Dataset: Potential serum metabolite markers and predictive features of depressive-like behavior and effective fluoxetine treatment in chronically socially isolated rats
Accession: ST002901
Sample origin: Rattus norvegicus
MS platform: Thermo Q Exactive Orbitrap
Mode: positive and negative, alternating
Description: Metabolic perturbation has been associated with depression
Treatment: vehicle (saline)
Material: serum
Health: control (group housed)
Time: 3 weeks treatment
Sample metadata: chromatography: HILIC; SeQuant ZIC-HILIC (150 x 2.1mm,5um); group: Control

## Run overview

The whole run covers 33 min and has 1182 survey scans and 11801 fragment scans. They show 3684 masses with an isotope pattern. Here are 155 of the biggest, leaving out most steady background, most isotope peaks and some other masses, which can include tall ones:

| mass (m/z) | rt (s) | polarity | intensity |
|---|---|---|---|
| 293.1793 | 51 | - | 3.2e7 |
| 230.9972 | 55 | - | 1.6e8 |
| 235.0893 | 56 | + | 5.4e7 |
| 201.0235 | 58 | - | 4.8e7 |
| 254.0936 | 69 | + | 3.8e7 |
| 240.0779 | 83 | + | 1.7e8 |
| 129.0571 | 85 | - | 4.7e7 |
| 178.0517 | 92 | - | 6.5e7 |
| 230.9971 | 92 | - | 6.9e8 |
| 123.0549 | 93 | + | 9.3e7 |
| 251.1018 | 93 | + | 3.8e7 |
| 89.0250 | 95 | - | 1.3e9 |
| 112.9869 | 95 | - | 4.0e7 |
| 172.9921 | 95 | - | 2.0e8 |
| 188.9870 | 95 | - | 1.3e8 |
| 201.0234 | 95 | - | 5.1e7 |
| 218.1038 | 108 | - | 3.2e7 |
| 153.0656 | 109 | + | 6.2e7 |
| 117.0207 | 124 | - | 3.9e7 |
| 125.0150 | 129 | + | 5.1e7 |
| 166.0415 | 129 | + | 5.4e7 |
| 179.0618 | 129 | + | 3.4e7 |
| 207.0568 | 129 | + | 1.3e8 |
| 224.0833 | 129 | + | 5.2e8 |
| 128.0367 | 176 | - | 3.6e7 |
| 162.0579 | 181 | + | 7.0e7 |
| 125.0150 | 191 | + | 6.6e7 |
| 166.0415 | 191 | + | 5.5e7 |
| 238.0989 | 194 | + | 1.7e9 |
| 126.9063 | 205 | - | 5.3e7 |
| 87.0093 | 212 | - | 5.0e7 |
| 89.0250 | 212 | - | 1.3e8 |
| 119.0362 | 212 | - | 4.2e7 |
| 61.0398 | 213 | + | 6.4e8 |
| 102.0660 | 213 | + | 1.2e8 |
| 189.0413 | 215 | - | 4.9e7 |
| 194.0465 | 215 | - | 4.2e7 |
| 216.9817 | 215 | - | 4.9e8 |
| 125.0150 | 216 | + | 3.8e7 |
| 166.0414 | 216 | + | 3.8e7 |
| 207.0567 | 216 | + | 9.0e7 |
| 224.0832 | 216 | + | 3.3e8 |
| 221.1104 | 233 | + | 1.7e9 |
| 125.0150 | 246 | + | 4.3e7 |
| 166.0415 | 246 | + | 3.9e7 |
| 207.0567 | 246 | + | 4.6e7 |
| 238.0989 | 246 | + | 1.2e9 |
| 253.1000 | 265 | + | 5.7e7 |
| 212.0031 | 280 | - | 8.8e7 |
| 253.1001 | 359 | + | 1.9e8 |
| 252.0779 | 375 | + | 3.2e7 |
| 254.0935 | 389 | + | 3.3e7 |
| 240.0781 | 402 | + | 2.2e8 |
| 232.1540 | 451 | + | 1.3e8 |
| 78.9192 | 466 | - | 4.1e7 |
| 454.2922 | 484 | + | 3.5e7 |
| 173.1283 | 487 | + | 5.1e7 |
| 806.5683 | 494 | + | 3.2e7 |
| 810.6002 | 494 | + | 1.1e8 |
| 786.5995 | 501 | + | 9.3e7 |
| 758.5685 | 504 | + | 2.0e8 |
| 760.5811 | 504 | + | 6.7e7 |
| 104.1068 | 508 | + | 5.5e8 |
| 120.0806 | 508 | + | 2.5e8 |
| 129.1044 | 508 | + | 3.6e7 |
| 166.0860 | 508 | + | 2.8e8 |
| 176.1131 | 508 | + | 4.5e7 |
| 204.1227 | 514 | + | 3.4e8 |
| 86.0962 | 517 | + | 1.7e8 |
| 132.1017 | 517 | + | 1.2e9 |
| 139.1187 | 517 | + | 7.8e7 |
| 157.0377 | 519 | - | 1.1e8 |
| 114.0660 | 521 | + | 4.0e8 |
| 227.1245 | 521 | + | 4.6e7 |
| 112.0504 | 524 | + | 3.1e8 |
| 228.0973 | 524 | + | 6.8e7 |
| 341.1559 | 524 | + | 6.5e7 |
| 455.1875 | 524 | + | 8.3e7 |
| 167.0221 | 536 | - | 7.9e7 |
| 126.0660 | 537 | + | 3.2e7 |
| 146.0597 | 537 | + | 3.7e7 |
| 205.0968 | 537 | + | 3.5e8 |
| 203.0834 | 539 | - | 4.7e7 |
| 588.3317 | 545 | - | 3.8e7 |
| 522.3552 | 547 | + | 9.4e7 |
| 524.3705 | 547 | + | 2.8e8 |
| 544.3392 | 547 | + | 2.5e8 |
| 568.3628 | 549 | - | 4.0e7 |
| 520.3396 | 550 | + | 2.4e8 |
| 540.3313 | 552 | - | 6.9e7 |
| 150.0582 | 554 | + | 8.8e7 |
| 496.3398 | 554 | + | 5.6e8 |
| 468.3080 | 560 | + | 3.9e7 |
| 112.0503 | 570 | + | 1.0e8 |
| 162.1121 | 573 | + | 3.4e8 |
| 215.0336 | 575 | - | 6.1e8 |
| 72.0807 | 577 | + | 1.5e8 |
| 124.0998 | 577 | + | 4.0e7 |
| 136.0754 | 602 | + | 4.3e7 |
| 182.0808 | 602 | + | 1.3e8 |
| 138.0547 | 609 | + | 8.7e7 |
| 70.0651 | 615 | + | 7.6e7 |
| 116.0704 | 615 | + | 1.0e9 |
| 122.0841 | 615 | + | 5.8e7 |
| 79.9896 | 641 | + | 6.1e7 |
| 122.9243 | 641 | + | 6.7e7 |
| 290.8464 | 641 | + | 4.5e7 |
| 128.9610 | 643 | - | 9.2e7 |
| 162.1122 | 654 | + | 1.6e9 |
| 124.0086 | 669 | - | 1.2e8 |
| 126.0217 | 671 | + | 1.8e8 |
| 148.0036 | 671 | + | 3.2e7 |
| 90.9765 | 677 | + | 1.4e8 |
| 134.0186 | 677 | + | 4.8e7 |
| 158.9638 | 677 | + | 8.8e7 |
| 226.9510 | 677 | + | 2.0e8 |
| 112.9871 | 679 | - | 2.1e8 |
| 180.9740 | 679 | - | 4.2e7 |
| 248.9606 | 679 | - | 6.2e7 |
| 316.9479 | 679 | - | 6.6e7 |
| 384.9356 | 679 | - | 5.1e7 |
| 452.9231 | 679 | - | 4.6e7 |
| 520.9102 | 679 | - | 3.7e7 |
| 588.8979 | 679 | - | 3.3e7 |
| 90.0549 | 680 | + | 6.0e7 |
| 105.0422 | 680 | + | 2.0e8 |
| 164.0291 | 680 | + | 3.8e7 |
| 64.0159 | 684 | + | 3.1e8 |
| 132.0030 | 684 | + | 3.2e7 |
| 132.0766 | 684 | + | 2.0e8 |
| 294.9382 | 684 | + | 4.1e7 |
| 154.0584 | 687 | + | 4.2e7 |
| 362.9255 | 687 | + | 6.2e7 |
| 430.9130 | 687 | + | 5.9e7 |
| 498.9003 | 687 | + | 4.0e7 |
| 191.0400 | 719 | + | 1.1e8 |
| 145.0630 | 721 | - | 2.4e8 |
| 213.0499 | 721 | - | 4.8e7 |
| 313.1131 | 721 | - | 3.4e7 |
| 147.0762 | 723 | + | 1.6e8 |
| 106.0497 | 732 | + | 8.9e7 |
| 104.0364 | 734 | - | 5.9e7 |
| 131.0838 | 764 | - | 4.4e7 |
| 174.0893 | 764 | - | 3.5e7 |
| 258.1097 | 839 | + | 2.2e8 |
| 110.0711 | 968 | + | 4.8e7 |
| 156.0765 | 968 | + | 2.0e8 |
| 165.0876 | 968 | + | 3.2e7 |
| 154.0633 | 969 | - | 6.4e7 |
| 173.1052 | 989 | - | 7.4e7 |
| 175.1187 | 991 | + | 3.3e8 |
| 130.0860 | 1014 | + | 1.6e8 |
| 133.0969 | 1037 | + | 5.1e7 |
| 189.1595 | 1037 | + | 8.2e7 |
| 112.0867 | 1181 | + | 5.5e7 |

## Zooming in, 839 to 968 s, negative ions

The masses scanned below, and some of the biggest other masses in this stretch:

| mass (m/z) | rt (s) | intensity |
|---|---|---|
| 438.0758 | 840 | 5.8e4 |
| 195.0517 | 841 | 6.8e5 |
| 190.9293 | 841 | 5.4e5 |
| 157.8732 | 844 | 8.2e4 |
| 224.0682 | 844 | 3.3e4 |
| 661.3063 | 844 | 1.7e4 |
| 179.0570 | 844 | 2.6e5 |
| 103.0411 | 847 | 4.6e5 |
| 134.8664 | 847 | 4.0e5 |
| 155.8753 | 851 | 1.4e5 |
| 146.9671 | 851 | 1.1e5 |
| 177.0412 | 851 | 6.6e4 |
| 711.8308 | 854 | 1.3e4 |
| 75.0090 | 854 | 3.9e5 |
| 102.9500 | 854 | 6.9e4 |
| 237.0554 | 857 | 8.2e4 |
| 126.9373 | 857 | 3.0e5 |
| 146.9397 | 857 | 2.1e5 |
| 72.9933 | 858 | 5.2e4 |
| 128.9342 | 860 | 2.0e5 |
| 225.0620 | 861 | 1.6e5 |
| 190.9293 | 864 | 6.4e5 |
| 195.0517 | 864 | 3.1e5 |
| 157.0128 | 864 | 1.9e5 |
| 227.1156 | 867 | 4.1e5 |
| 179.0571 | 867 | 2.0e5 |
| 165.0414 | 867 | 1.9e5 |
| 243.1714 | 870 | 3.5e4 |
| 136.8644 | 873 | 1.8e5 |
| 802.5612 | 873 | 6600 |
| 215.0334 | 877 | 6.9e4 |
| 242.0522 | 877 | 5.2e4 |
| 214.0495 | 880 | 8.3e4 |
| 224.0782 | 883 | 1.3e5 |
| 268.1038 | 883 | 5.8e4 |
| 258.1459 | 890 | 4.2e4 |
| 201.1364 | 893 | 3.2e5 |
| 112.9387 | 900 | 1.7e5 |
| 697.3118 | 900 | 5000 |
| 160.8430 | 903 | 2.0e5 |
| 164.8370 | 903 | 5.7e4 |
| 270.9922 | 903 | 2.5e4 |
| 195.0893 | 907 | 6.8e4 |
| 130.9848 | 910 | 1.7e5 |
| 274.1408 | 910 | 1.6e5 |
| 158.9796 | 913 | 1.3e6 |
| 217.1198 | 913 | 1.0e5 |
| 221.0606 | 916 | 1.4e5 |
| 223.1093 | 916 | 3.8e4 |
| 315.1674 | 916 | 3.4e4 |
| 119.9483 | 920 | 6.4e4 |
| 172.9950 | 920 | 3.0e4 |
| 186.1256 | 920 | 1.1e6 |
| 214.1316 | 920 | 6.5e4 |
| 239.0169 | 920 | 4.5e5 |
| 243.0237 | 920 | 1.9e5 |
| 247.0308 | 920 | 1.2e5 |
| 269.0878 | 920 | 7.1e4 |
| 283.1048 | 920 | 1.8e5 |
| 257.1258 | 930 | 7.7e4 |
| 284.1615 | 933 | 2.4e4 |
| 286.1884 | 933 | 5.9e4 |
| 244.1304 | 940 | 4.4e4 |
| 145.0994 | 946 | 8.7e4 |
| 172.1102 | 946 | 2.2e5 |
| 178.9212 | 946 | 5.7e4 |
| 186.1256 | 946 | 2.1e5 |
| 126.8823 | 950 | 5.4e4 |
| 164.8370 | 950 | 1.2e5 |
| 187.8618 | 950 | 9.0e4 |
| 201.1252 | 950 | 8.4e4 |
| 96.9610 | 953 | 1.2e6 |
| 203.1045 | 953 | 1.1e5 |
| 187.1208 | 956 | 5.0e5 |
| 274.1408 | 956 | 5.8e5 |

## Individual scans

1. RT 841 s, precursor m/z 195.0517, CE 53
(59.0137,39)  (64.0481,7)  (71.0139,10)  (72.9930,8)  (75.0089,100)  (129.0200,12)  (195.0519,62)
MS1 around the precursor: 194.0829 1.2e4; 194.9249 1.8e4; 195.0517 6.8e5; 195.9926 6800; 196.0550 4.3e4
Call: Tentatively Gluconic acid, O=C(O)C(O)C(O)C(O)C(O)CO or a related isomer (C6H12O7, [M-H]-).
Ranked candidates for C6H12O7 [M-H]-:
  Gluconic acid, O=C(O)C(O)C(O)C(O)C(O)CO 0.48
  6-(hydroxymethyl)oxane-2,2,3,4,5-pentol, OCC1OC(O)(O)C(O)C(O)C1O 0.06
  2-[(1R)-1,2-dihydroxyethoxy]-3,4-dihydroxybutanoic acid, O=C(O)C(OC(O)CO)C(O)CO 0.05
  2-hydroperoxy-6-(hydroxymethyl)oxane-3,4,5-triol, OCC1OC(OO)C(O)C(O)C1O 0.04
  something else 0.37
Peak formulas, by exact mass:
  m/z 59.0137 C2H3O2-
  m/z 71.0139 C3H3O2-
  m/z 72.9930 C2HO3-
  m/z 75.0089 C2H3O3-
  m/z 129.0200 C5H5O4-
  m/z 195.0519 C6H11O7- (precursor)

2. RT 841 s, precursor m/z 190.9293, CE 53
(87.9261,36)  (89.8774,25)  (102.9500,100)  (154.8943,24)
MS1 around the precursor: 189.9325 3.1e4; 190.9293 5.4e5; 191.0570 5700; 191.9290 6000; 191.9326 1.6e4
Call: Reads as inorganic or metal-containing ion.

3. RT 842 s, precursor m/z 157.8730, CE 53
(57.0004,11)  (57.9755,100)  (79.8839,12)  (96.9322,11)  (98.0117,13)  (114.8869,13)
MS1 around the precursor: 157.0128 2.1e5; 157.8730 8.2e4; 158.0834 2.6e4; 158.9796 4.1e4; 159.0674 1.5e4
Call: Reads as inorganic or metal-containing ion.

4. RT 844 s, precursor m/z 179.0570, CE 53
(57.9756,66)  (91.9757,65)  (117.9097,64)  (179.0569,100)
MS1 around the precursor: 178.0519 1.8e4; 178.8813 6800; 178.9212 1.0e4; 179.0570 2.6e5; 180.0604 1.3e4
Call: Best ion formula, uncertain: C7H7N4O2-. This scan alone may not settle the call. Much of the strong signal is not assigned to this ion.

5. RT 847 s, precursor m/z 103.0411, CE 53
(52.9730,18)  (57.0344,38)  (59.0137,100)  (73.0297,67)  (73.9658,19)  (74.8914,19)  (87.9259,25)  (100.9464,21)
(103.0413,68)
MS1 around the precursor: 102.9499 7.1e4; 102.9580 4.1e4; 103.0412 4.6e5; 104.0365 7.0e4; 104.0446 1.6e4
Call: Not annotated.

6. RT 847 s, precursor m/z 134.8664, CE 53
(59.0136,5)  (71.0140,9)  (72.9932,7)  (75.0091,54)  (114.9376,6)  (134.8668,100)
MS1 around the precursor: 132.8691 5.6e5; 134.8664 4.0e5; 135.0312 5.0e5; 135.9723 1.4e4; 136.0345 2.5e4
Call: Unassigned. The spectrum may be mixed.

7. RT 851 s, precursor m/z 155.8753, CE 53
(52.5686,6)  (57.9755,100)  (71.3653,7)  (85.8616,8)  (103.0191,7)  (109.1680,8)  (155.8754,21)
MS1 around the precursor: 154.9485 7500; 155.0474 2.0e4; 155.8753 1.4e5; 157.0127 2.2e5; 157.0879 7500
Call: Reads as inorganic or metal-containing ion. This scan alone may not settle the call.

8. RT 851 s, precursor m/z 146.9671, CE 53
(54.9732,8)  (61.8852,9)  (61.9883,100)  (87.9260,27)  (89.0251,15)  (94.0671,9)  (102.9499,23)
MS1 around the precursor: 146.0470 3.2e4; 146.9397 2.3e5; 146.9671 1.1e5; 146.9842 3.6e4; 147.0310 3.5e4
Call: Unassigned. The spectrum may be mixed.

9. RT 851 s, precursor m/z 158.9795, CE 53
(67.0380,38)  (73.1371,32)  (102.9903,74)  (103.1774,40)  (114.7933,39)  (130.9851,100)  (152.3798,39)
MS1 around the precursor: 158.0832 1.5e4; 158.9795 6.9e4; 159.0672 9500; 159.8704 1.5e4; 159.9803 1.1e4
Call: Reads as inorganic or metal-containing ion. This scan alone may not settle the call.

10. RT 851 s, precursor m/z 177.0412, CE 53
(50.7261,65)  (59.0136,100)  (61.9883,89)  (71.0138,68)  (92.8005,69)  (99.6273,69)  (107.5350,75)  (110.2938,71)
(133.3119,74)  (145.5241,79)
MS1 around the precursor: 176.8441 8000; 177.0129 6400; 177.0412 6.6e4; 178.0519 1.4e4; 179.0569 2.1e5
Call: Best ion formula, uncertain: C7H5N4O2-. Much of the strong signal is not assigned to this ion.

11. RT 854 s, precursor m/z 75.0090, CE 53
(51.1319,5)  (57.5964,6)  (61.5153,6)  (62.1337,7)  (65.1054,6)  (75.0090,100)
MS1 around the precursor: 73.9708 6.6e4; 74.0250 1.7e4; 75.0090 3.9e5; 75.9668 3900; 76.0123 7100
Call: Composition C2H3O3-; not identified further. This scan alone may not settle the call.

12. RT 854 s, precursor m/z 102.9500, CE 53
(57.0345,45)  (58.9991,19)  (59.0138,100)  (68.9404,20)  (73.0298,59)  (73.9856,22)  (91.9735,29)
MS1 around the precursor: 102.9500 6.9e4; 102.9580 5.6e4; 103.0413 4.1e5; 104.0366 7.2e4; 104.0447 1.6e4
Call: Unknown. The spectrum may be mixed.

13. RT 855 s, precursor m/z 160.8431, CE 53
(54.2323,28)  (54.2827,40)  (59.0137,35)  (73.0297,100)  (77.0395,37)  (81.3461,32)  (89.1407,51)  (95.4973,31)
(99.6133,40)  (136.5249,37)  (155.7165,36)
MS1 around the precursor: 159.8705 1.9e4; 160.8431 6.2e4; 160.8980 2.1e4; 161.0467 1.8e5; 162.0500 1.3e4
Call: Reads as inorganic or metal-containing ion. This scan alone may not settle the call. The spectrum may be mixed.

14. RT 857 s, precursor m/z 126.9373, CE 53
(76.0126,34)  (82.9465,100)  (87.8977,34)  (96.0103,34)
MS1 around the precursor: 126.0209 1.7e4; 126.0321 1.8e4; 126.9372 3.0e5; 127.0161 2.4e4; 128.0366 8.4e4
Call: Reads as inorganic or metal-containing ion. This scan alone may not settle the call.

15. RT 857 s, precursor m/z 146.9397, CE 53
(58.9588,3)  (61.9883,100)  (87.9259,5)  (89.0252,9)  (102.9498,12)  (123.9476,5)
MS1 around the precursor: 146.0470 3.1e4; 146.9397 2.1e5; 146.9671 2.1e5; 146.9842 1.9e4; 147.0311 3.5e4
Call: Reads as inorganic or metal-containing ion. This scan alone may not settle the call. The spectrum may be mixed.

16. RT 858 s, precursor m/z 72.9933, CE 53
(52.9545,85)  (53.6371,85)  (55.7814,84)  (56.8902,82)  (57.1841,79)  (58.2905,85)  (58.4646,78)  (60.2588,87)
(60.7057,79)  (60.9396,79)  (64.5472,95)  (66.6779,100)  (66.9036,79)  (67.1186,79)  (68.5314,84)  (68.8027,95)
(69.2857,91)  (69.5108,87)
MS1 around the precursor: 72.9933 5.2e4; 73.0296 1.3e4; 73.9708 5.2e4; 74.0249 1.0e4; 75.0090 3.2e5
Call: Reads as inorganic or metal-containing ion.

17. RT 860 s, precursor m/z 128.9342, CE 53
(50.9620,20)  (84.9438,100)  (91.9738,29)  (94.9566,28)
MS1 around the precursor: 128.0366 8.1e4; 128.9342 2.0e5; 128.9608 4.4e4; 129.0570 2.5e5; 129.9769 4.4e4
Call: Reads as inorganic or metal-containing ion. The spectrum may be mixed.

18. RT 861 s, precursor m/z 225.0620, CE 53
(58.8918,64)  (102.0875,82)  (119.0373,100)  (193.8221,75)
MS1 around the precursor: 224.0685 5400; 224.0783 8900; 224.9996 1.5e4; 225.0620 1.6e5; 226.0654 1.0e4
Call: Best ion formula, uncertain: C8H9N4O4-. Another ion of the same compound would help confirm this. Much of the strong signal is not assigned to this ion.

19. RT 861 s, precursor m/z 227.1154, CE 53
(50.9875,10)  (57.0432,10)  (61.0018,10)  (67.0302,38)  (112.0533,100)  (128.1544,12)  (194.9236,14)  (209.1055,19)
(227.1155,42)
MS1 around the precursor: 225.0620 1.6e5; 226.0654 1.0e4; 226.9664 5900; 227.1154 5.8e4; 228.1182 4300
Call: Candidate ion formulas, none certain: C9H15N4O3- 0.46; C7H20N2O4P- 0.14. Mass differences fit H2O to 209.1055.

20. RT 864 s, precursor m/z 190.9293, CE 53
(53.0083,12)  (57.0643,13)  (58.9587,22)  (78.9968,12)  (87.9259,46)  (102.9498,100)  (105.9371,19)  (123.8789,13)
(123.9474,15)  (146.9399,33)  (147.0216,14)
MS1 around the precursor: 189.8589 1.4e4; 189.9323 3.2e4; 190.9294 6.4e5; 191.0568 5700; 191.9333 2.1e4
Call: Reads as inorganic or metal-containing ion.

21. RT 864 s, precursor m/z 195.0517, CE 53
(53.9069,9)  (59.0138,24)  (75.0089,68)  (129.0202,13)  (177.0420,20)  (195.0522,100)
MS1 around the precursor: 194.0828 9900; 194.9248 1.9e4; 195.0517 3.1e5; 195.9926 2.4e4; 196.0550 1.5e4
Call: Composition C6H11O7-; not identified further.
Peak formulas, by exact mass:
  m/z 59.0138 C2H3O2-
  m/z 75.0089 C2H3O3-
  m/z 129.0202 C5H5O4-
  m/z 177.0420 C6H9O6-
  m/z 195.0522 C6H11O7- (precursor)

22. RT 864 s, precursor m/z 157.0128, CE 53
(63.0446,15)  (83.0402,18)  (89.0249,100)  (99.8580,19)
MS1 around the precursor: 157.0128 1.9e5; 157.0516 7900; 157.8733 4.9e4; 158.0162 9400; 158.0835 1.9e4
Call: Best ion formula, uncertain: C5H2N4NaO-. Another ion of the same compound would help confirm this. Much of the strong signal is not assigned to this ion.

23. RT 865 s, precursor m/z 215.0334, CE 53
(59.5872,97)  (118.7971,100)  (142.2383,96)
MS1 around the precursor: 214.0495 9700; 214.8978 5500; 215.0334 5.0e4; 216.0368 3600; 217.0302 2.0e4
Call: Best ion formula, uncertain: C7H8ClN4O2-. Another ion of the same compound would help confirm this. Much of the strong signal is not assigned to this ion.

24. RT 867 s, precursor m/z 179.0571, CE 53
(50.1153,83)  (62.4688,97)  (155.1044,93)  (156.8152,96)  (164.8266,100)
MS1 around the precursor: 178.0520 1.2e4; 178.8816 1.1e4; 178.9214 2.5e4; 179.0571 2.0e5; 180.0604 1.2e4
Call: Best ion formula, uncertain: C7H7N4O2-. This scan alone may not settle the call. Much of the strong signal is not assigned to this ion.

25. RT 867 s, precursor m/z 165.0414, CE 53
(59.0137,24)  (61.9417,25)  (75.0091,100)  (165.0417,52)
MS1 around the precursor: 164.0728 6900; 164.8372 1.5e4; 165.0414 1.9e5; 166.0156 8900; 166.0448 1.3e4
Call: Best ion formula, uncertain: C6H5N4O2-. Much of the strong signal is not assigned to this ion.

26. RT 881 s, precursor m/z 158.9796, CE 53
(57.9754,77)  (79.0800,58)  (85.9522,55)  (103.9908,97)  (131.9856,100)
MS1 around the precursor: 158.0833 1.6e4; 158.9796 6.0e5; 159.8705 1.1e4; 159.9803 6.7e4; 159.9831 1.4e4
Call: Reads as inorganic or metal-containing ion.

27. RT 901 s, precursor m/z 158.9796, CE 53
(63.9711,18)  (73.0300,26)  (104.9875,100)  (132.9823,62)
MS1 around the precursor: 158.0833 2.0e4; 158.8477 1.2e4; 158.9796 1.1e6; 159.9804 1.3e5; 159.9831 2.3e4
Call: Reads as inorganic or metal-containing ion. This scan alone may not settle the call.

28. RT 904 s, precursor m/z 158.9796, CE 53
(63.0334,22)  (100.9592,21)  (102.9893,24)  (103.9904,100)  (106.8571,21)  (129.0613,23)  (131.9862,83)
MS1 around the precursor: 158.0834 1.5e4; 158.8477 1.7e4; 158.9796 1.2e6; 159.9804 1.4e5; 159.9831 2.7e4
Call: Reads as inorganic or metal-containing ion. This scan alone may not settle the call.

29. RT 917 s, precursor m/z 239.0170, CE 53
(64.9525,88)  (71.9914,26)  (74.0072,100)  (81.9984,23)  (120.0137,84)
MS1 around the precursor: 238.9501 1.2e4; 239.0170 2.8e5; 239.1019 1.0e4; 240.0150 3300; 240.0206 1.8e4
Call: Best structure, with high confidence: Cystine, NC(CSSCC(N)C(=O)O)C(=O)O (C6H12N2O4S2, [M-H]-). Class: Carboxylic acids and derivatives.
Ranked candidates for C6H12N2O4S2 [M-H]-:
  Cystine, NC(CSSCC(N)C(=O)O)C(=O)O 0.93
  something else 0.07
Peak formulas, by exact mass:
  m/z 64.9525 HS2-
  m/z 71.9914 C2H2NS-
  m/z 74.0072 C2H4NS-
  m/z 120.0137 C3H6NO2S-

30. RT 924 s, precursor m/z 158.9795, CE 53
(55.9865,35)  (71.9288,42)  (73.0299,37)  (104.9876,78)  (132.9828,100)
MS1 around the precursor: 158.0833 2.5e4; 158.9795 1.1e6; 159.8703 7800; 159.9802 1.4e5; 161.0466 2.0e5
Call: Reads as inorganic or metal-containing ion.

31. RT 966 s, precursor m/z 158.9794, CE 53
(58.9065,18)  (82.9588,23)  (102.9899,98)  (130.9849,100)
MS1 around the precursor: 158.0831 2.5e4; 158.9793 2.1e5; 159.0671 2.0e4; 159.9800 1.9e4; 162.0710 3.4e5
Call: Reads as inorganic or metal-containing ion.

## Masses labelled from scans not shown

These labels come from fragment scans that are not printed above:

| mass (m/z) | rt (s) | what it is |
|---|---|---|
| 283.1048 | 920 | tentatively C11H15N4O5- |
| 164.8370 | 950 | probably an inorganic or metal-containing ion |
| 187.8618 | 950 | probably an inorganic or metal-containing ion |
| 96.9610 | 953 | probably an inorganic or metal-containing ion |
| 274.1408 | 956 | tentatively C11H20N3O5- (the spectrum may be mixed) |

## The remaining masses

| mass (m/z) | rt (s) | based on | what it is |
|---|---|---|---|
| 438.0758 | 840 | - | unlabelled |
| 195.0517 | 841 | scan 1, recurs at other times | tentatively Gluconic acid or an isomer, C6H12O7 [M-H]- (perhaps background, or a peak's tail) |
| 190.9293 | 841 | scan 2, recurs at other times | probably an inorganic or metal-containing ion (perhaps background, or a peak's tail) |
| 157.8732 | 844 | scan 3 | probably an inorganic or metal-containing ion |
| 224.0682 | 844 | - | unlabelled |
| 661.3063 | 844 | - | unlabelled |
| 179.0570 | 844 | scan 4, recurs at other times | tentatively C7H7N4O2- (the spectrum may be mixed) (perhaps background, or a peak's tail) |
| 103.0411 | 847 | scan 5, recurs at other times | unlabelled (perhaps background, or a peak's tail) |
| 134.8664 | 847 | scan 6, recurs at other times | unlabelled (perhaps background, or a peak's tail) |
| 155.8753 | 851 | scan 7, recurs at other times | probably an inorganic or metal-containing ion (perhaps background, or a peak's tail) |
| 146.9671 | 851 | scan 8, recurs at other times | unlabelled (perhaps background, or a peak's tail) |
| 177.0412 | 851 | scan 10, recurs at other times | tentatively C7H5N4O2- (the spectrum may be mixed) (perhaps background, or a peak's tail) |
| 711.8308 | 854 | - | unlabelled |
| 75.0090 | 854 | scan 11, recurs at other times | probably C2H3O3- (perhaps background, or a peak's tail) |
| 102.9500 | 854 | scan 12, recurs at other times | unlabelled (perhaps background, or a peak's tail) |
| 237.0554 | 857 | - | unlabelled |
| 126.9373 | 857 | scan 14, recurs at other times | probably an inorganic or metal-containing ion (perhaps background, or a peak's tail) |
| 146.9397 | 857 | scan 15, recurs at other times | probably an inorganic or metal-containing ion (perhaps background, or a peak's tail) |
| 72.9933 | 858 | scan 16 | probably an inorganic or metal-containing ion |
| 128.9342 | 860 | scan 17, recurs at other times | probably an inorganic or metal-containing ion (perhaps background, or a peak's tail) |
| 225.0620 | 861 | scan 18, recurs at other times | tentatively C8H9N4O4- (the spectrum may be mixed) (perhaps background, or a peak's tail) |
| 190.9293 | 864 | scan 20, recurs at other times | probably an inorganic or metal-containing ion (perhaps background, or a peak's tail) |
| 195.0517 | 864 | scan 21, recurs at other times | C6H11O7- (perhaps background, or a peak's tail) |
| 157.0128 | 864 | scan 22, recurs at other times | tentatively C5H2N4NaO- (the spectrum may be mixed) (perhaps background, or a peak's tail) |
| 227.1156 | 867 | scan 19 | unlabelled |
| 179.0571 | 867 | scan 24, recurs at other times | tentatively C7H7N4O2- (the spectrum may be mixed) (perhaps background, or a peak's tail) |
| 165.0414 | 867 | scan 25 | tentatively C6H5N4O2- (the spectrum may be mixed) |
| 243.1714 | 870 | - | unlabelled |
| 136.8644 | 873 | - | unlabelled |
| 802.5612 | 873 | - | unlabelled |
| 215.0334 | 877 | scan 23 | tentatively C7H8ClN4O2- (the spectrum may be mixed) |
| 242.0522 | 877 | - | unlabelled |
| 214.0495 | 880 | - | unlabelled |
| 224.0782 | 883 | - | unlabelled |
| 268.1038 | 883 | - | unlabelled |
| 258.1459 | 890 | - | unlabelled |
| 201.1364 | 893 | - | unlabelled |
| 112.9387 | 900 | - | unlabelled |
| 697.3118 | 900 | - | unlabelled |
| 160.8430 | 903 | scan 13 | probably an inorganic or metal-containing ion |
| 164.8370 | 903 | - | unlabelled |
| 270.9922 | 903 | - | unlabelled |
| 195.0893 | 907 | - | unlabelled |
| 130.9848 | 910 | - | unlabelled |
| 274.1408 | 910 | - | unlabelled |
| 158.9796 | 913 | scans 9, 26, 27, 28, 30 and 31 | probably an inorganic or metal-containing ion |
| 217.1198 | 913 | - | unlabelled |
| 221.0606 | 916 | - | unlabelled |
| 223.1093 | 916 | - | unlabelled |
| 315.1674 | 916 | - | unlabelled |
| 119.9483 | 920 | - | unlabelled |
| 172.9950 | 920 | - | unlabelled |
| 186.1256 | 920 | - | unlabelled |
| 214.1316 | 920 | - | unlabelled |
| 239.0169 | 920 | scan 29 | Cystine, C6H12N2O4S2 [M-H]- |
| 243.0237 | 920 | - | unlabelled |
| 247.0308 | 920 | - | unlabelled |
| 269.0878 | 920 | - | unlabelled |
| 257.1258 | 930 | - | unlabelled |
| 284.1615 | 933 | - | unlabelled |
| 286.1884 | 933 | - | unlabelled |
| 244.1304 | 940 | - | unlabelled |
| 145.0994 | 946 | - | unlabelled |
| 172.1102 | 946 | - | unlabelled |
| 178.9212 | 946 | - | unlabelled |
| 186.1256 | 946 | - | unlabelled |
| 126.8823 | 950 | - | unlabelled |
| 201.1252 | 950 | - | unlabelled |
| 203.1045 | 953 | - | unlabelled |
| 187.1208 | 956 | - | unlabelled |